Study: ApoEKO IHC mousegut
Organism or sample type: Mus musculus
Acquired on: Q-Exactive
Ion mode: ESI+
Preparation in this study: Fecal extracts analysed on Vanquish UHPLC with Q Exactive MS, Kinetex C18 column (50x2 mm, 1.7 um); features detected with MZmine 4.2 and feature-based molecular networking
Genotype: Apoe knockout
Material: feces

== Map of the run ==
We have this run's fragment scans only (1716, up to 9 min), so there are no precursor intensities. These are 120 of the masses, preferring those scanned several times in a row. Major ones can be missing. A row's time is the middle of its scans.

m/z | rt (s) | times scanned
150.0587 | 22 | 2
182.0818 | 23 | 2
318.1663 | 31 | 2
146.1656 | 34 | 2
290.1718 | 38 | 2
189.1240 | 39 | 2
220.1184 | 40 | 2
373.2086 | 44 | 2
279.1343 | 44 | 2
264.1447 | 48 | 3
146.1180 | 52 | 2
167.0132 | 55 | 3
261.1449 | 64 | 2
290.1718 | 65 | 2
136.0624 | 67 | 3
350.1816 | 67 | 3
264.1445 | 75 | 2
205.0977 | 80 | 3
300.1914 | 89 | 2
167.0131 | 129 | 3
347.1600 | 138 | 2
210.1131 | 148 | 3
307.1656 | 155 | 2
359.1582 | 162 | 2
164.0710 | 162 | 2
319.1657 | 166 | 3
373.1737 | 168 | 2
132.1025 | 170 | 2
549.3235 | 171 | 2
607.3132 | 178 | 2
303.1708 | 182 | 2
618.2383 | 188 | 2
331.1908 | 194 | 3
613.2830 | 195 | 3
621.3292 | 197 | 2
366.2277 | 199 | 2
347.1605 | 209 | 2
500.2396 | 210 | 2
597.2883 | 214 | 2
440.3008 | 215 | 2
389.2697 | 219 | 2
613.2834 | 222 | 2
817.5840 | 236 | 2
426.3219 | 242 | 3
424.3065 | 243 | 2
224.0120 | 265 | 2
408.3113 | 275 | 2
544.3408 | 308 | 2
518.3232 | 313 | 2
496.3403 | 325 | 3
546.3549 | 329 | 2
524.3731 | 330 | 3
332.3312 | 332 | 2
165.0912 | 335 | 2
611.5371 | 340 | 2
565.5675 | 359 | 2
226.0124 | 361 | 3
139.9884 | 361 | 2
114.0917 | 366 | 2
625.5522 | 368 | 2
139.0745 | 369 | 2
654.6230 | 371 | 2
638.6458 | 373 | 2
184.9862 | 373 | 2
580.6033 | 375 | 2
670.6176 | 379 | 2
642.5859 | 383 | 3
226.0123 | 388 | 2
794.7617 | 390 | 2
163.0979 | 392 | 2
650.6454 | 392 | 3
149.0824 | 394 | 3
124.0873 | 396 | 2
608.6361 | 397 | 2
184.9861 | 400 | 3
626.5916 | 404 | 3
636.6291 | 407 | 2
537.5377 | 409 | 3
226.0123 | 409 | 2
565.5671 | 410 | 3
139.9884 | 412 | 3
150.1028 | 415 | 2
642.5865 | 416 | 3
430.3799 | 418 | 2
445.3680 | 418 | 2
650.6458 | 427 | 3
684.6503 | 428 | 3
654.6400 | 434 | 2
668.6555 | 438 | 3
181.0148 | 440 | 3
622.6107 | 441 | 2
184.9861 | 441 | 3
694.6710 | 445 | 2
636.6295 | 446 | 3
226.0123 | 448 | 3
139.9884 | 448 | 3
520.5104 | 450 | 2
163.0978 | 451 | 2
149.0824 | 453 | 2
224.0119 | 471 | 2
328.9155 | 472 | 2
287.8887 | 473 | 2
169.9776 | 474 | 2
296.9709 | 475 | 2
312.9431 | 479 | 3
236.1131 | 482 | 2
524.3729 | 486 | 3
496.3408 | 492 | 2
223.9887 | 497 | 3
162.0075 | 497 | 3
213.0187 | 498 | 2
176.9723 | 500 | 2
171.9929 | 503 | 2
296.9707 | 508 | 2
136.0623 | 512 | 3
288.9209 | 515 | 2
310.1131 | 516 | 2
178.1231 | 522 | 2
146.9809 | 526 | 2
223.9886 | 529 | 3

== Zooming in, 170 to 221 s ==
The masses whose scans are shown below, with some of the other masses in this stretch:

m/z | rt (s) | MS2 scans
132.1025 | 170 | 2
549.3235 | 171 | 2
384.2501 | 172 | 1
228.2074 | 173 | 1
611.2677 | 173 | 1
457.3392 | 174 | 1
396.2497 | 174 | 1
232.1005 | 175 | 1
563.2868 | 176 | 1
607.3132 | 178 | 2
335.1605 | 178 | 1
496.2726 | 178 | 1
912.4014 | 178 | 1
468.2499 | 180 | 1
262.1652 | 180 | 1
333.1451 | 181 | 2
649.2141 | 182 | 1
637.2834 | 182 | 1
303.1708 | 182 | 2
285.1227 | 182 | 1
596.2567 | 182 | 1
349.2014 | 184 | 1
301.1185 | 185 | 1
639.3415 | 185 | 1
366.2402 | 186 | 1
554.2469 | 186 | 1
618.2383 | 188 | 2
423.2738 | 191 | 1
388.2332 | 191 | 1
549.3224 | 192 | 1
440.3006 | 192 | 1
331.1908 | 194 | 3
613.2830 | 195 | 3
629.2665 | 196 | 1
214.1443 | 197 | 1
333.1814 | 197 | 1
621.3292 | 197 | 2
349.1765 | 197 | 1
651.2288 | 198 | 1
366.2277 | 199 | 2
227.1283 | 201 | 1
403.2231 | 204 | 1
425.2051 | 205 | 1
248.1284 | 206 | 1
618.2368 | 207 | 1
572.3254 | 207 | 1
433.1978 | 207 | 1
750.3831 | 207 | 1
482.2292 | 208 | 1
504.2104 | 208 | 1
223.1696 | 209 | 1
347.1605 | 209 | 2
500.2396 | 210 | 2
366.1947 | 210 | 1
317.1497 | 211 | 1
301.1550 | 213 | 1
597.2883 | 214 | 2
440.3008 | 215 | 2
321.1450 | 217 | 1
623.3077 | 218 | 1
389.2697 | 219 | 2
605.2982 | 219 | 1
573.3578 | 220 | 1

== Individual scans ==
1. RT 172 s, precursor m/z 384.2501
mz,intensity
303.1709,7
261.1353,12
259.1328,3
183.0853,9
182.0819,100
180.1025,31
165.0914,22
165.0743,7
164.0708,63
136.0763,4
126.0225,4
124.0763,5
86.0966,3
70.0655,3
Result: Low-mass fragments fit 124.0763 C7H10NO+. Formula candidates: C19H34N3O5+ 0.39. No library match.

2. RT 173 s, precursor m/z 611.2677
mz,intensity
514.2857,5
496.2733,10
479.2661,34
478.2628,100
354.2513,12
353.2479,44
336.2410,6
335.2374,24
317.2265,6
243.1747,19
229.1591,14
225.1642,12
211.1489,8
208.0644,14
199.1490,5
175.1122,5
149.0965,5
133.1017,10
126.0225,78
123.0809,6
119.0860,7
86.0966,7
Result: C26H47N2O10S2+; most likely C26H43NO10S2 as [M+NH4]+. No structure assigned. (p = 0.96).
Candidates for C26H43NO10S2 [M+NH4]+, with the chance of each:
  0.10 Taurocholenate sulfate, CC(C=CC(=O)NCCS(=O)(=O)O)C1CCC2C3C(O)CC4CC(OS(=O)(=O)O)CCC4(C)C3CC(O)C12C
  0.07 CC(CCC(=O)NCCS(=O)(=O)O)C1CCC2C3C(OS(=O)(=O)O)CC4CC(=O)CCC4(C)C3CC(O)C12C (in silico)
  0.04 CC(CCC(=O)NCCS(=O)(=O)O)C1CCC2C3C(O)CC4CC(=O)CCC4(C)C3CC(OS(=O)(=O)O)C12C (in silico)
  0.79 not listed
Peaks:
  m/z 514.2857 C26H44NO7S+ (H3NO3S lost)
  m/z 243.1747 C17H23O+
  m/z 229.1591 C16H21O+
  m/z 225.1642 C17H21+
  m/z 211.1489 C16H19+
  m/z 208.0644 C7H14NO4S+
  m/z 199.1490 C15H19+
  m/z 175.1122 C12H15O+
  m/z 149.0965 C10H13O+
  m/z 133.1017 C10H13+
  m/z 126.0225 C2H8NO3S+
  m/z 123.0809 C8H11O+
  m/z 119.0860 C9H11+
  m/z 86.0966 C5H12N+

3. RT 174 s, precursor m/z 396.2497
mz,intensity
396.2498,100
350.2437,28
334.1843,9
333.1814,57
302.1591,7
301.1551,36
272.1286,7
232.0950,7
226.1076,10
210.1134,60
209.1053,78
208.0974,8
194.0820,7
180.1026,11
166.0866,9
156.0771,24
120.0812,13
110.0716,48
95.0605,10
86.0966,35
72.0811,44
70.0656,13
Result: C20H34N3O5+; most likely C20H33N3O5 as [M+H]+. No structure assigned. (p = 0.84). Class: Carboxylic acids and derivatives.
Candidates for C20H33N3O5 [M+H]+, with the chance of each:
  0.16 O=C(O)CCCCCCCCCCCCC(=O)NC(Cc1cnc[nH]1)C(=O)O (in silico)
  0.84 not listed
Peaks:
  m/z 396.2498 precursor
  m/z 350.2437 C19H32N3O3+ (CH2O2 lost)
  m/z 333.1814 C18H25N2O4+
  m/z 301.1551 C17H21N2O3+
  m/z 226.1076 C11H16NO4+
  m/z 210.1134 C11H16NO3+
  m/z 209.1053 C11H15NO3+•
  m/z 208.0974 C11H14NO3+
  m/z 194.0820 C10H12NO3+
  m/z 180.1026 C10H14NO2+
  m/z 166.0866 C9H12NO2+
  m/z 156.0771 C6H10N3O2+
  m/z 120.0812 C8H10N+
  m/z 110.0716 C5H8N3+
  m/z 95.0605 C5H7N2+
  m/z 86.0966 C5H12N+
  m/z 72.0811 C4H10N+
  m/z 70.0656 C4H8N+

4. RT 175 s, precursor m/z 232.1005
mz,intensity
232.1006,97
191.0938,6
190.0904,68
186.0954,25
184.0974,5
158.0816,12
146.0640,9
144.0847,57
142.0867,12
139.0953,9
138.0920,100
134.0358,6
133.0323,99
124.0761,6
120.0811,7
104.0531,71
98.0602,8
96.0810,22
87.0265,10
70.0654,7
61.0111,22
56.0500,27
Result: Tentative composition C10H18NO3S+. (p = 0.77). Class: Carboxylic acids and derivatives.
Candidates for C10H17NO3S [M+H]+, with the chance of each:
  0.19 CSCCC(NC(C)=CC(C)=O)C(=O)O (in silico)
  0.81 not listed
Peaks:
  m/z 232.1006 precursor
  m/z 190.0904 C8H16NO2S+ (C2H2O lost)
  m/z 186.0954 C9H16NOS+ (CH2O2 lost)
  m/z 184.0974 C9H14NO3+ (CH4S lost)
  m/z 158.0816 C7H12NO3+ (C3H6S lost)
  m/z 146.0640 C6H12NOS+ (C4H6O2 lost)
  m/z 144.0847 C7H14NS+ (C3H4O3 lost)
  m/z 142.0867 C7H12NO2+ (C3H6OS lost)
  m/z 138.0920 C8H12NO+ (C2H6O2S lost)
  m/z 133.0323 C5H9O2S+ (C5H9NO lost)
  m/z 124.0761 C7H10NO+
  m/z 120.0811 C8H10N+
  m/z 104.0531 C4H10NS+
  m/z 98.0602 C5H8NO+
  m/z 96.0810 C6H10N+
  m/z 87.0265 C4H7S+
  m/z 70.0654 C4H8N+
  m/z 61.0111 C2H5S+
  m/z 56.0500 C3H6N+

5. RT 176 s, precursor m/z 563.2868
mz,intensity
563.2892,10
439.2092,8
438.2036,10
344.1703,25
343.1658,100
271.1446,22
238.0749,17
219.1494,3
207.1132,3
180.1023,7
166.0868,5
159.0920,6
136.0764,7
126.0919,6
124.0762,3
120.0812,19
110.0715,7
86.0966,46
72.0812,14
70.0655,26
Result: Low-mass fragments fit 159.0920 C10H11N2+, 136.0764 C8H10NO+, 126.0919 C7H12NO+, 120.0812 C8H10N+, 110.0715 C5H8N3+, 86.0966 C5H12N+, 72.0812 C4H10N+, 70.0655 C4H8N+. Possible markers: 120.0812 (phenylalanine immonium), 86.0966 (leucine or isoleucine immonium), 70.0655 (proline immonium). No formula scored well. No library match.

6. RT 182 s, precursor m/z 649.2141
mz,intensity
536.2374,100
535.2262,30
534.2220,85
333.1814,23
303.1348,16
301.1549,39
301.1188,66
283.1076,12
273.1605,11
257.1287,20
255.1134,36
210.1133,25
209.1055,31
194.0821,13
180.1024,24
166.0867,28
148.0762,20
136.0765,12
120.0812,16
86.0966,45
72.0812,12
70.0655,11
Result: Low-mass fragments fit 136.0765 C8H10NO+, 120.0812 C8H10N+, 86.0966 C5H12N+, 72.0812 C4H10N+, 70.0655 C4H8N+. Possible markers: 120.0812 (phenylalanine immonium), 86.0966 (leucine or isoleucine immonium). No formula scored well. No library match.

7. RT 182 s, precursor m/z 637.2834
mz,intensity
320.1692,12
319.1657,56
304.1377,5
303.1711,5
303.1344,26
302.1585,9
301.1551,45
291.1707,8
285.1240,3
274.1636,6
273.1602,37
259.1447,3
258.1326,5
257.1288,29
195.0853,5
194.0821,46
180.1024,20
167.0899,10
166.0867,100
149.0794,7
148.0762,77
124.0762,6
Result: The ion is C28H49N2O10S2+. Another ion of the same compound would help confirm this. (p = 0.95).
Peaks:
  m/z 319.1657 C17H23N2O4+
  m/z 303.1711 C17H23N2O3+
  m/z 303.1344 C16H19N2O4+
  m/z 301.1551 C17H21N2O3+
  m/z 291.1707 C16H23N2O3+
  m/z 273.1602 C16H21N2O2+
  m/z 257.1288 C15H17N2O2+
  m/z 194.0821 C10H12NO3+
  m/z 180.1024 C10H14NO2+
  m/z 166.0867 C9H12NO2+
  m/z 148.0762 C9H10NO+
  m/z 124.0762 C7H10NO+

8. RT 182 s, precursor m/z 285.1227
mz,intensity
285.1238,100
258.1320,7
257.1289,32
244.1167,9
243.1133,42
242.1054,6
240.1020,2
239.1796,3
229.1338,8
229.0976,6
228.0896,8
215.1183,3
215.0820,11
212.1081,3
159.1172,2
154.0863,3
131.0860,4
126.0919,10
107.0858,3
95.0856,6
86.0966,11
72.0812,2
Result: The ion is C16H17N2O3+. (p = 0.98).
Peaks:
  m/z 285.1238 precursor
  m/z 257.1289 C15H17N2O2+ (CO lost)
  m/z 243.1133 C14H15N2O2+ (C2H2O lost)
  m/z 242.1054 C14H14N2O2+•
  m/z 240.1020 C15H14NO2+ (CH3NO lost)
  m/z 229.1338 C14H17N2O+ (C2O2 lost)
  m/z 229.0976 C13H13N2O2+ (C3H4O lost)
  m/z 228.0896 C13H12N2O2+•
  m/z 215.1183 C13H15N2O+ (C3H2O2 lost)
  m/z 215.0820 C12H11N2O2+ (C4H6O lost)
  m/z 212.1081 C14H14NO+ (C2H3NO2 lost)
  m/z 159.1172 C12H15+
  m/z 154.0863 C8H12NO2+
  m/z 131.0860 C10H11+
  m/z 126.0919 C7H12NO+
  m/z 107.0858 C8H11+
  m/z 95.0856 C7H11+
  m/z 72.0812 C4H10N+

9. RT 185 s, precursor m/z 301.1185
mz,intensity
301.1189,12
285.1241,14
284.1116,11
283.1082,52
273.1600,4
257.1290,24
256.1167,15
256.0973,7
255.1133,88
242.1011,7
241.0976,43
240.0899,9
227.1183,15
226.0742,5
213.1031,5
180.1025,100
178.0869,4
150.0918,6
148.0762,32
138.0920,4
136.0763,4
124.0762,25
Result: The ion is C16H17N2O4+. (p = 0.99).
Peaks:
  m/z 301.1189 precursor
  m/z 283.1082 C16H15N2O3+ (H2O lost)
  m/z 257.1290 C15H17N2O2+ (CO2 lost)
  m/z 256.0973 C15H14NO3+ (CH3NO lost)
  m/z 255.1133 C15H15N2O2+ (CH2O2 lost)
  m/z 241.0976 C14H13N2O2+ (C2H4O2 lost)
  m/z 227.1183 C14H15N2O+ (C2H2O3 lost)
  m/z 213.1031 C13H13N2O+ (C3H4O3 lost)
  m/z 180.1025 C10H14NO2+
  m/z 150.0918 C9H12NO+
  m/z 148.0762 C9H10NO+
  m/z 136.0763 C8H10NO+
  m/z 124.0762 C7H10NO+

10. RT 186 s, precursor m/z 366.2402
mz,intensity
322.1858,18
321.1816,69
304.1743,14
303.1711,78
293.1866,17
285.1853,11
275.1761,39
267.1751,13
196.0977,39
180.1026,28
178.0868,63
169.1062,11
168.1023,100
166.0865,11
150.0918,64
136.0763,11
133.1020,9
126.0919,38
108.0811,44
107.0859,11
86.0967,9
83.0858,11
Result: Mass differences fit C2H7N to 321.1816, C3H9NO2 to 275.1761. Low-mass fragments fit 150.0918 C9H12NO+, 136.0763 C8H10NO+, 133.1020 C10H13+, 126.0919 C7H12NO+, 108.0811 C7H10N+, 107.0859 C8H11+, 86.0967 C5H12N+, 83.0858 C6H11+. No formula scored well. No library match.

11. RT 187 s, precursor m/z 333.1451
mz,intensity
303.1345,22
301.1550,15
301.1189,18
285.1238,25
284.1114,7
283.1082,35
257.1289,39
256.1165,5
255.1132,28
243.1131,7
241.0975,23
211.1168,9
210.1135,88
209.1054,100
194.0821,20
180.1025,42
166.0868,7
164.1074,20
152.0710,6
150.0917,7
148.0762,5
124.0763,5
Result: Mass differences fit CH2O to 303.1345, CH4O to 301.1189. Formula candidates: C17H21N2O5+ 0.90. If right, neutral C17H20N2O5, [M+H]+. If C17H21N2O5+: assigned product ions: 303.1345 C16H19N2O4+, 301.1189 C16H17N2O4+, 285.1238 C16H17N2O3+, 283.1082 C16H15N2O3+, 257.1289 C15H17N2O2+, 255.1132 C15H15N2O2+, 243.1131 C14H15N2O2+, 241.0975 C14H13N2O2+, 210.1135 C11H16NO3+, 194.0821 C10H12NO3+, 180.1025 C10H14NO2+, 166.0868 C9H12NO2+, 164.1074 C10H14NO+, 152.0710 C8H10NO2+, 150.0917 C9H12NO+, 148.0762 C9H10NO+, 124.0763 C7H10NO+. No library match.

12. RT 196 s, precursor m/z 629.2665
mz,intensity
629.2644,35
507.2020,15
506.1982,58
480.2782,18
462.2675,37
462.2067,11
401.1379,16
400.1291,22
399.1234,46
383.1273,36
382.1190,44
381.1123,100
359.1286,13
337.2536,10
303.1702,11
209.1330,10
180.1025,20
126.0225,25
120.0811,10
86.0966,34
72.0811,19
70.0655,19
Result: Low-mass fragments fit 120.0811 C8H10N+, 86.0966 C5H12N+, 72.0811 C4H10N+, 70.0655 C4H8N+. Possible markers: 86.0966 (leucine or isoleucine immonium), 70.0655 (proline immonium). No formula scored well. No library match.

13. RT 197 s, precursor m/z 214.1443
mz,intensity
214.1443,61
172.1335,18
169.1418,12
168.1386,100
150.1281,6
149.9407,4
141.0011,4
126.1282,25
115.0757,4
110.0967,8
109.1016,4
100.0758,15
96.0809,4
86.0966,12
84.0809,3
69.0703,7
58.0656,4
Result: C11H20NO3+; most likely C11H19NO3 as [M+H]+. No structure assigned. (p = 0.97). Class: Carboxylic acids and derivatives.
Candidates for C11H19NO3 [M+H]+, with the chance of each:
  0.15 4-methyl-2-[[(Z)-4-oxopent-2-en-2-yl]amino]pentanoic acid, CC(=O)C=C(C)NC(CC(C)C)C(=O)O
  0.11 CCC(C)C(NC(C)=CC(C)=O)C(=O)O (in silico)
  0.05 3-acetamido-5-methyloct-2-enoic acid, CCCC(C)CC(=CC(=O)O)NC(C)=O
  0.69 not listed
Peaks:
  m/z 214.1443 precursor
  m/z 172.1335 C9H18NO2+ (C2H2O lost)
  m/z 168.1386 C10H18NO+ (CH2O2 lost)
  m/z 150.1281 C10H16N+ (CH2O2 + H2O lost)
  m/z 126.1282 C8H16N+ (C3H4O3 lost)
  m/z 110.0967 C7H12N+
  m/z 109.1016 C8H13+
  m/z 100.0758 C5H10NO+
  m/z 86.0966 C5H12N+
  m/z 69.0703 C5H9+
  m/z 58.0656 C3H8N+

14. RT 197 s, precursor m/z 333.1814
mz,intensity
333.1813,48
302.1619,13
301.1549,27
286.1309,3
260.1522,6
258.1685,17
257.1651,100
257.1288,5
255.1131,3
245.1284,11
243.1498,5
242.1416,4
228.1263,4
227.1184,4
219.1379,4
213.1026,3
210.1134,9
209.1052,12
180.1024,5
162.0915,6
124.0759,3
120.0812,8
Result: C18H25N2O4+; most likely C18H24N2O4 as [M+H]+. No structure assigned. (p = 0.95).
Peaks:
  m/z 333.1813 precursor
  m/z 302.1619 C17H22N2O3+•
  m/z 301.1549 C17H21N2O3+ (CH4O lost)
  m/z 257.1651 C16H21N2O+ (C2H4O3 lost)
  m/z 257.1288 C15H17N2O2+ (C3H8O2 lost)
  m/z 245.1284 C14H17N2O2+ (C4H8O2 lost)
  m/z 243.1498 C15H19N2O+ (C3H6O3 lost)
  m/z 227.1184 C14H15N2O+
  m/z 210.1134 C11H16NO3+
  m/z 209.1052 C11H15NO3+•
  m/z 180.1024 C10H14NO2+
  m/z 162.0915 C10H12NO+
  m/z 120.0812 C8H10N+

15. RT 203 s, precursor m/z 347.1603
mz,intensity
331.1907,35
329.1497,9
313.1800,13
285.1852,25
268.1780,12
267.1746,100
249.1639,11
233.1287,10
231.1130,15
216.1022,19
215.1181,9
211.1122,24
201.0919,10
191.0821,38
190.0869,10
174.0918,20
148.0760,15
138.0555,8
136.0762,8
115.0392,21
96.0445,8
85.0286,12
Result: Tentative composition C18H23N2O5+. A better scan would help confirm this. Some main peaks are unassigned, so the spectrum may be mixed.

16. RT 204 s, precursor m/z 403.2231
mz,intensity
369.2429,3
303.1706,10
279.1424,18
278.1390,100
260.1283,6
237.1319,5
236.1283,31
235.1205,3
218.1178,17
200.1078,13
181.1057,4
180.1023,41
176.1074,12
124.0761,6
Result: C22H31N2O5+; most likely C22H30N2O5 as [M+H]+. No structure assigned. (p = 0.90). Class: Carboxylic acids and derivatives. Another ion of the same compound would help confirm this.
Peaks:
  m/z 303.1706 C17H23N2O3+
  m/z 278.1390 C15H20NO4+
  m/z 260.1283 C15H18NO3+
  m/z 236.1283 C13H18NO3+
  m/z 218.1178 C13H16NO2+
  m/z 200.1078 C13H14NO+
  m/z 180.1023 C10H14NO2+
  m/z 176.1074 C11H14NO+
  m/z 124.0761 C7H10NO+

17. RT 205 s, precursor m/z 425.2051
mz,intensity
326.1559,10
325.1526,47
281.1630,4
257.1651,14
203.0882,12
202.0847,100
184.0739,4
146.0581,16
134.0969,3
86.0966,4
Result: Comes out with scan 16, and the two masses fit one molecule, C22H30N2O5, as [M+H]+ there and [M+Na]+ here. That would make the ion C22H30N2NaO5+.
Peaks:
  m/z 325.1526 C17H22N2NaO3+
  m/z 257.1651 C16H21N2O+
  m/z 202.0847 C10H13NNaO2+
  m/z 146.0581 C7H9NNaO+
  m/z 86.0966 C5H12N+

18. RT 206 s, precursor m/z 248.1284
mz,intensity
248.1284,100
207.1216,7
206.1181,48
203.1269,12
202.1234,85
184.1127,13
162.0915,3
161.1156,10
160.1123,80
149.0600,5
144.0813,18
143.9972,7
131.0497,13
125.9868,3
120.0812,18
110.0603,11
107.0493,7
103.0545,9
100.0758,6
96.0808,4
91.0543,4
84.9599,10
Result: C14H18NO3+; most likely C14H17NO3 as [M+H]+. No structure assigned. (p = 0.98).
Candidates for C14H17NO3 [M+H]+, with the chance of each:
  0.44 2-(4-oxopent-2-en-2-ylamino)-3-phenylpropanoic acid, CC(=O)C=C(C)NC(Cc1ccccc1)C(=O)O
  0.56 not listed
Peaks:
  m/z 248.1284 precursor
  m/z 206.1181 C12H16NO2+ (C2H2O lost)
  m/z 202.1234 C13H16NO+ (CH2O2 lost)
  m/z 184.1127 C13H14N+ (CH2O2 + H2O lost)
  m/z 162.0915 C10H12NO+ (C4H6O2 lost)
  m/z 160.1123 C11H14N+ (C3H4O3 lost)
  m/z 149.0600 C9H9O2+ (C5H9NO lost)
  m/z 144.0813 C10H10N+
  m/z 131.0497 C9H7O+
  m/z 120.0812 C8H10N+
  m/z 110.0603 C6H8NO+
  m/z 107.0493 C7H7O+
  m/z 103.0545 C8H7+
  m/z 100.0758 C5H10NO+
  m/z 96.0808 C6H10N+
  m/z 91.0543 C7H7+

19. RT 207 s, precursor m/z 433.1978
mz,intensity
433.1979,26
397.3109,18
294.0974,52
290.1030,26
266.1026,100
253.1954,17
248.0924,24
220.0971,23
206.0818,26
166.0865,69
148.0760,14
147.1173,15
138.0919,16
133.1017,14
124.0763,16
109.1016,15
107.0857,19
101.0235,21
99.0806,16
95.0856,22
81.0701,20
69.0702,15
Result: The ion is C22H29N2O7+. (p = 0.92).
Peaks:
  m/z 433.1979 precursor
  m/z 294.0974 C14H16NO6+
  m/z 290.1030 C15H16NO5+
  m/z 266.1026 C13H16NO5+
  m/z 253.1954 C19H25+
  m/z 248.0924 C13H14NO4+
  m/z 220.0971 C12H14NO3+
  m/z 206.0818 C11H12NO3+
  m/z 166.0865 C9H12NO2+
  m/z 148.0760 C9H10NO+
  m/z 147.1173 C11H15+
  m/z 138.0919 C8H12NO+
  m/z 133.1017 C10H13+
  m/z 124.0763 C7H10NO+
  m/z 109.1016 C8H13+
  m/z 107.0857 C8H11+
  m/z 101.0235 C4H5O3+
  m/z 99.0806 C6H11O+
  m/z 95.0856 C7H11+
  m/z 81.0701 C6H9+
  m/z 69.0702 C5H9+

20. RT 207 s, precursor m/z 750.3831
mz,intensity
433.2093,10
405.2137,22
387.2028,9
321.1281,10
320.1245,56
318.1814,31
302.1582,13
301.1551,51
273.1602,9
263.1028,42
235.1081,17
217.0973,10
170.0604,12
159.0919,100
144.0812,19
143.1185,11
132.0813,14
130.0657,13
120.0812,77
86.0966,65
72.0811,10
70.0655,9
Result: C38H52N7O9+; most likely C38H51N7O9 as [M+H]+. No structure assigned. (p = 0.96).
Peaks:
  m/z 433.2093 C21H29N4O6+
  m/z 320.1245 C15H18N3O5+
  m/z 318.1814 C17H24N3O3+
  m/z 301.1551 C17H21N2O3+
  m/z 273.1602 C16H21N2O2+
  m/z 263.1028 C13H15N2O4+
  m/z 235.1081 C12H15N2O3+
  m/z 217.0973 C12H13N2O2+
  m/z 170.0604 C11H8NO+
  m/z 159.0919 C10H11N2+
  m/z 144.0812 C10H10N+
  m/z 143.1185 C7H15N2O+
  m/z 132.0813 C9H10N+
  m/z 130.0657 C9H8N+
  m/z 120.0812 C8H10N+
  m/z 86.0966 C5H12N+
  m/z 72.0811 C4H10N+
  m/z 70.0655 C4H8N+

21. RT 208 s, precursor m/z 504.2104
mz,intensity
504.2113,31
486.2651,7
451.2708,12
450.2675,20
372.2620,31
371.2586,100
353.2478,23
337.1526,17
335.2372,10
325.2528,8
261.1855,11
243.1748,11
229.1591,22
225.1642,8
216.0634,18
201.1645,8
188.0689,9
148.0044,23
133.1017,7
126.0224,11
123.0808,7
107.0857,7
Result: Low-mass fragments fit 133.1017 C10H13+, 123.0808 C8H11O+, 107.0857 C8H11+. No formula scored well. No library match.

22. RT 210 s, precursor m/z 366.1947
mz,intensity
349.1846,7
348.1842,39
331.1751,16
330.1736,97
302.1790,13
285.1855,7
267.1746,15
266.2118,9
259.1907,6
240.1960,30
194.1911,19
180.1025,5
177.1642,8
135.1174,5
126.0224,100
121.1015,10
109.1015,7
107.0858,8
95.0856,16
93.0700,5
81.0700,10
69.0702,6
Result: C16H32NO6S+; most likely C16H31NO6S as [M+H]+. No structure assigned. (p = 0.99). Class: Fatty Acyls.
Candidates for C16H31NO6S [M+H]+, with the chance of each:
  0.18 O=C(O)CCCCCCCCCCCCC(=O)NCCS(=O)(=O)O (in silico)
  0.82 not listed
Peaks:
  m/z 348.1842 C16H30NO5S+ (H2O lost)
  m/z 330.1736 C16H28NO4S+ (2 H2O lost)
  m/z 302.1790 C15H28NO3S+ (CH2O2 + H2O lost)
  m/z 266.2118 C16H28NO2+
  m/z 259.1907 C14H27O4+
  m/z 240.1960 C14H26NO2+
  m/z 194.1911 C13H24N+
  m/z 180.1025 C10H14NO2+
  m/z 177.1642 C13H21+
  m/z 135.1174 C10H15+
  m/z 126.0224 C2H8NO3S+
  m/z 121.1015 C9H13+
  m/z 109.1015 C8H13+
  m/z 107.0858 C8H11+
  m/z 95.0856 C7H11+
  m/z 93.0700 C7H9+
  m/z 81.0700 C6H9+
  m/z 69.0702 C5H9+

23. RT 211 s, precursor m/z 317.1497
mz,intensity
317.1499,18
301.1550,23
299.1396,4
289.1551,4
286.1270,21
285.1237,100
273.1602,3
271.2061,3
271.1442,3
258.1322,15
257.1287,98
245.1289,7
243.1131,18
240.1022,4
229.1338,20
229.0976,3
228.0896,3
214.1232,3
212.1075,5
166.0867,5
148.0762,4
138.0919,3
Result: C17H21N2O4+; most likely C17H20N2O4 as [M+H]+. No structure assigned. (p = 0.95).
Peaks:
  m/z 317.1499 precursor
  m/z 289.1551 C16H21N2O3+ (CO lost)
  m/z 285.1237 C16H17N2O3+ (CH4O lost)
  m/z 257.1287 C15H17N2O2+ (C2H4O2 lost)
  m/z 245.1289 C14H17N2O2+ (C3H4O2 lost)
  m/z 243.1131 C14H15N2O2+ (C3H6O2 lost)
  m/z 229.1338 C14H17N2O+ (C3H4O3 lost)
  m/z 212.1075 C14H14NO+
  m/z 166.0867 C9H12NO2+

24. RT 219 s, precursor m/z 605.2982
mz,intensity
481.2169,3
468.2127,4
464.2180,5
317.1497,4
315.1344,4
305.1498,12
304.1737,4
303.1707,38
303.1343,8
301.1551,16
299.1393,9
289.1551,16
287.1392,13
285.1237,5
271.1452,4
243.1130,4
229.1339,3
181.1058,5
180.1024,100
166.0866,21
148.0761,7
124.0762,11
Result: C33H41N4O7+; most likely C33H40N4O7 as [M+H]+. No structure assigned. (p = 0.84). Class: Tetrapyrroles and derivatives.
Peaks:
  m/z 468.2127 C25H30N3O6+
  m/z 464.2180 C26H30N3O5+
  m/z 317.1497 C17H21N2O4+
  m/z 315.1344 C17H19N2O4+
  m/z 305.1498 C16H21N2O4+
  m/z 303.1707 C17H23N2O3+
  m/z 303.1343 C16H19N2O4+
  m/z 301.1551 C17H21N2O3+
  m/z 299.1393 C17H19N2O3+
  m/z 289.1551 C16H21N2O3+
  m/z 287.1392 C16H19N2O3+
  m/z 285.1237 C16H17N2O3+
  m/z 180.1024 C10H14NO2+
  m/z 166.0866 C9H12NO2+
  m/z 148.0761 C9H10NO+
  m/z 124.0762 C7H10NO+

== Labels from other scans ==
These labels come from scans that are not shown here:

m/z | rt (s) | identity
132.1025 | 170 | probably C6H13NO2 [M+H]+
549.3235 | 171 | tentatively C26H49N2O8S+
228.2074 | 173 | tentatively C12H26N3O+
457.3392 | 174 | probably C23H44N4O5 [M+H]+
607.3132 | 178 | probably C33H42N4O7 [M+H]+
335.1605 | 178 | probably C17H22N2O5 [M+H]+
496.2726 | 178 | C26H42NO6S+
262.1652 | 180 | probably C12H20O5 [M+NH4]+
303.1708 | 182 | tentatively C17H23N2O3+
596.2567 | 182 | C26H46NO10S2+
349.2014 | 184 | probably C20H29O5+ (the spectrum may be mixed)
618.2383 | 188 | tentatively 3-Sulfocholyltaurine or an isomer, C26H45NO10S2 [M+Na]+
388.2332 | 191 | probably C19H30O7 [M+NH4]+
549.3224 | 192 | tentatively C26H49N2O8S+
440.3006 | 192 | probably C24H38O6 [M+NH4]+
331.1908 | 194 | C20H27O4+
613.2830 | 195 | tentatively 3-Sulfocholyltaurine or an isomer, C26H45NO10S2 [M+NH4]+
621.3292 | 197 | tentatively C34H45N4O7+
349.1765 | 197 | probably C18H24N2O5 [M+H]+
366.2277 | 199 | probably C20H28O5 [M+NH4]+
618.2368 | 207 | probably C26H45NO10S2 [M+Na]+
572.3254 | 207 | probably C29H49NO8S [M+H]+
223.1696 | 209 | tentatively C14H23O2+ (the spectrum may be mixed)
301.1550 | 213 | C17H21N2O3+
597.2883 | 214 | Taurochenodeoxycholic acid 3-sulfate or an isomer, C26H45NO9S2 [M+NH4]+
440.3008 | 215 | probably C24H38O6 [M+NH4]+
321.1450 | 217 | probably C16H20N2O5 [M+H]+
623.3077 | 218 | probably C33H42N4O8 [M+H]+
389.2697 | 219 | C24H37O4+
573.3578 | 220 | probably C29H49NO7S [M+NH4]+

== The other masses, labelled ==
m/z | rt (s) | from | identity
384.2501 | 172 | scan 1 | no label
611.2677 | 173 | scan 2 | probably C26H43NO10S2 [M+NH4]+
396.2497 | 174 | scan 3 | probably C20H33N3O5 [M+H]+
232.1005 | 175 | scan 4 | tentatively C10H18NO3S+
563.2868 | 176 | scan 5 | no label
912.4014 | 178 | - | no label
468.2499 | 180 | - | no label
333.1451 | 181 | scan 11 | no label
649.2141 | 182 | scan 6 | no label
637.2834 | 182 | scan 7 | probably C28H49N2O10S2+
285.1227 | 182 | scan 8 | C16H17N2O3+
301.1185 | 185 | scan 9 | C16H17N2O4+
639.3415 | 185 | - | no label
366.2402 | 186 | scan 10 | no label
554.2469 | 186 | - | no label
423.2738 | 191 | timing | probably [M+H]+ of the molecule that gives 440.3006 (C24H38O6)
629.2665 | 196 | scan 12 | no label
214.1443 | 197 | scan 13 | probably C11H19NO3 [M+H]+
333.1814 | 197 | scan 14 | probably C18H24N2O4 [M+H]+
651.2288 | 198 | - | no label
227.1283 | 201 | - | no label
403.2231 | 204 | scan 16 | probably C22H30N2O5 [M+H]+
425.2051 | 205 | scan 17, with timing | probably [M+Na]+ of the molecule that gives 403.2231 (C22H30N2O5)
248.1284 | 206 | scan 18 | probably C14H17NO3 [M+H]+
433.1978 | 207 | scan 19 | C22H29N2O7+
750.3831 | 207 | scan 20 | probably C38H51N7O9 [M+H]+
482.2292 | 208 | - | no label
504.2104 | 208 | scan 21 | no label
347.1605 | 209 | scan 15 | tentatively C18H23N2O5+ (the spectrum may be mixed)
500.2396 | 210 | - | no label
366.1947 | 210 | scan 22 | probably C16H31NO6S [M+H]+
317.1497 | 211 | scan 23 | probably C17H20N2O4 [M+H]+
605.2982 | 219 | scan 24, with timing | probably [M+H-H2O]+ of the molecule that gives 623.3077 (C33H42N4O8)

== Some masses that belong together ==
- At 192 s, 2 masses probably come from one molecule, C24H38O6: 440.3006 [M+NH4]+ and 423.2738 [M+H]+.
- At 204 s, 2 masses probably come from one molecule, C22H30N2O5: 403.2231 [M+H]+ and 425.2051 [M+Na]+.
- At 218 s, 2 masses probably come from one molecule, C33H42N4O8: 623.3077 [M+H]+ and 605.2982 [M+H-H2O]+.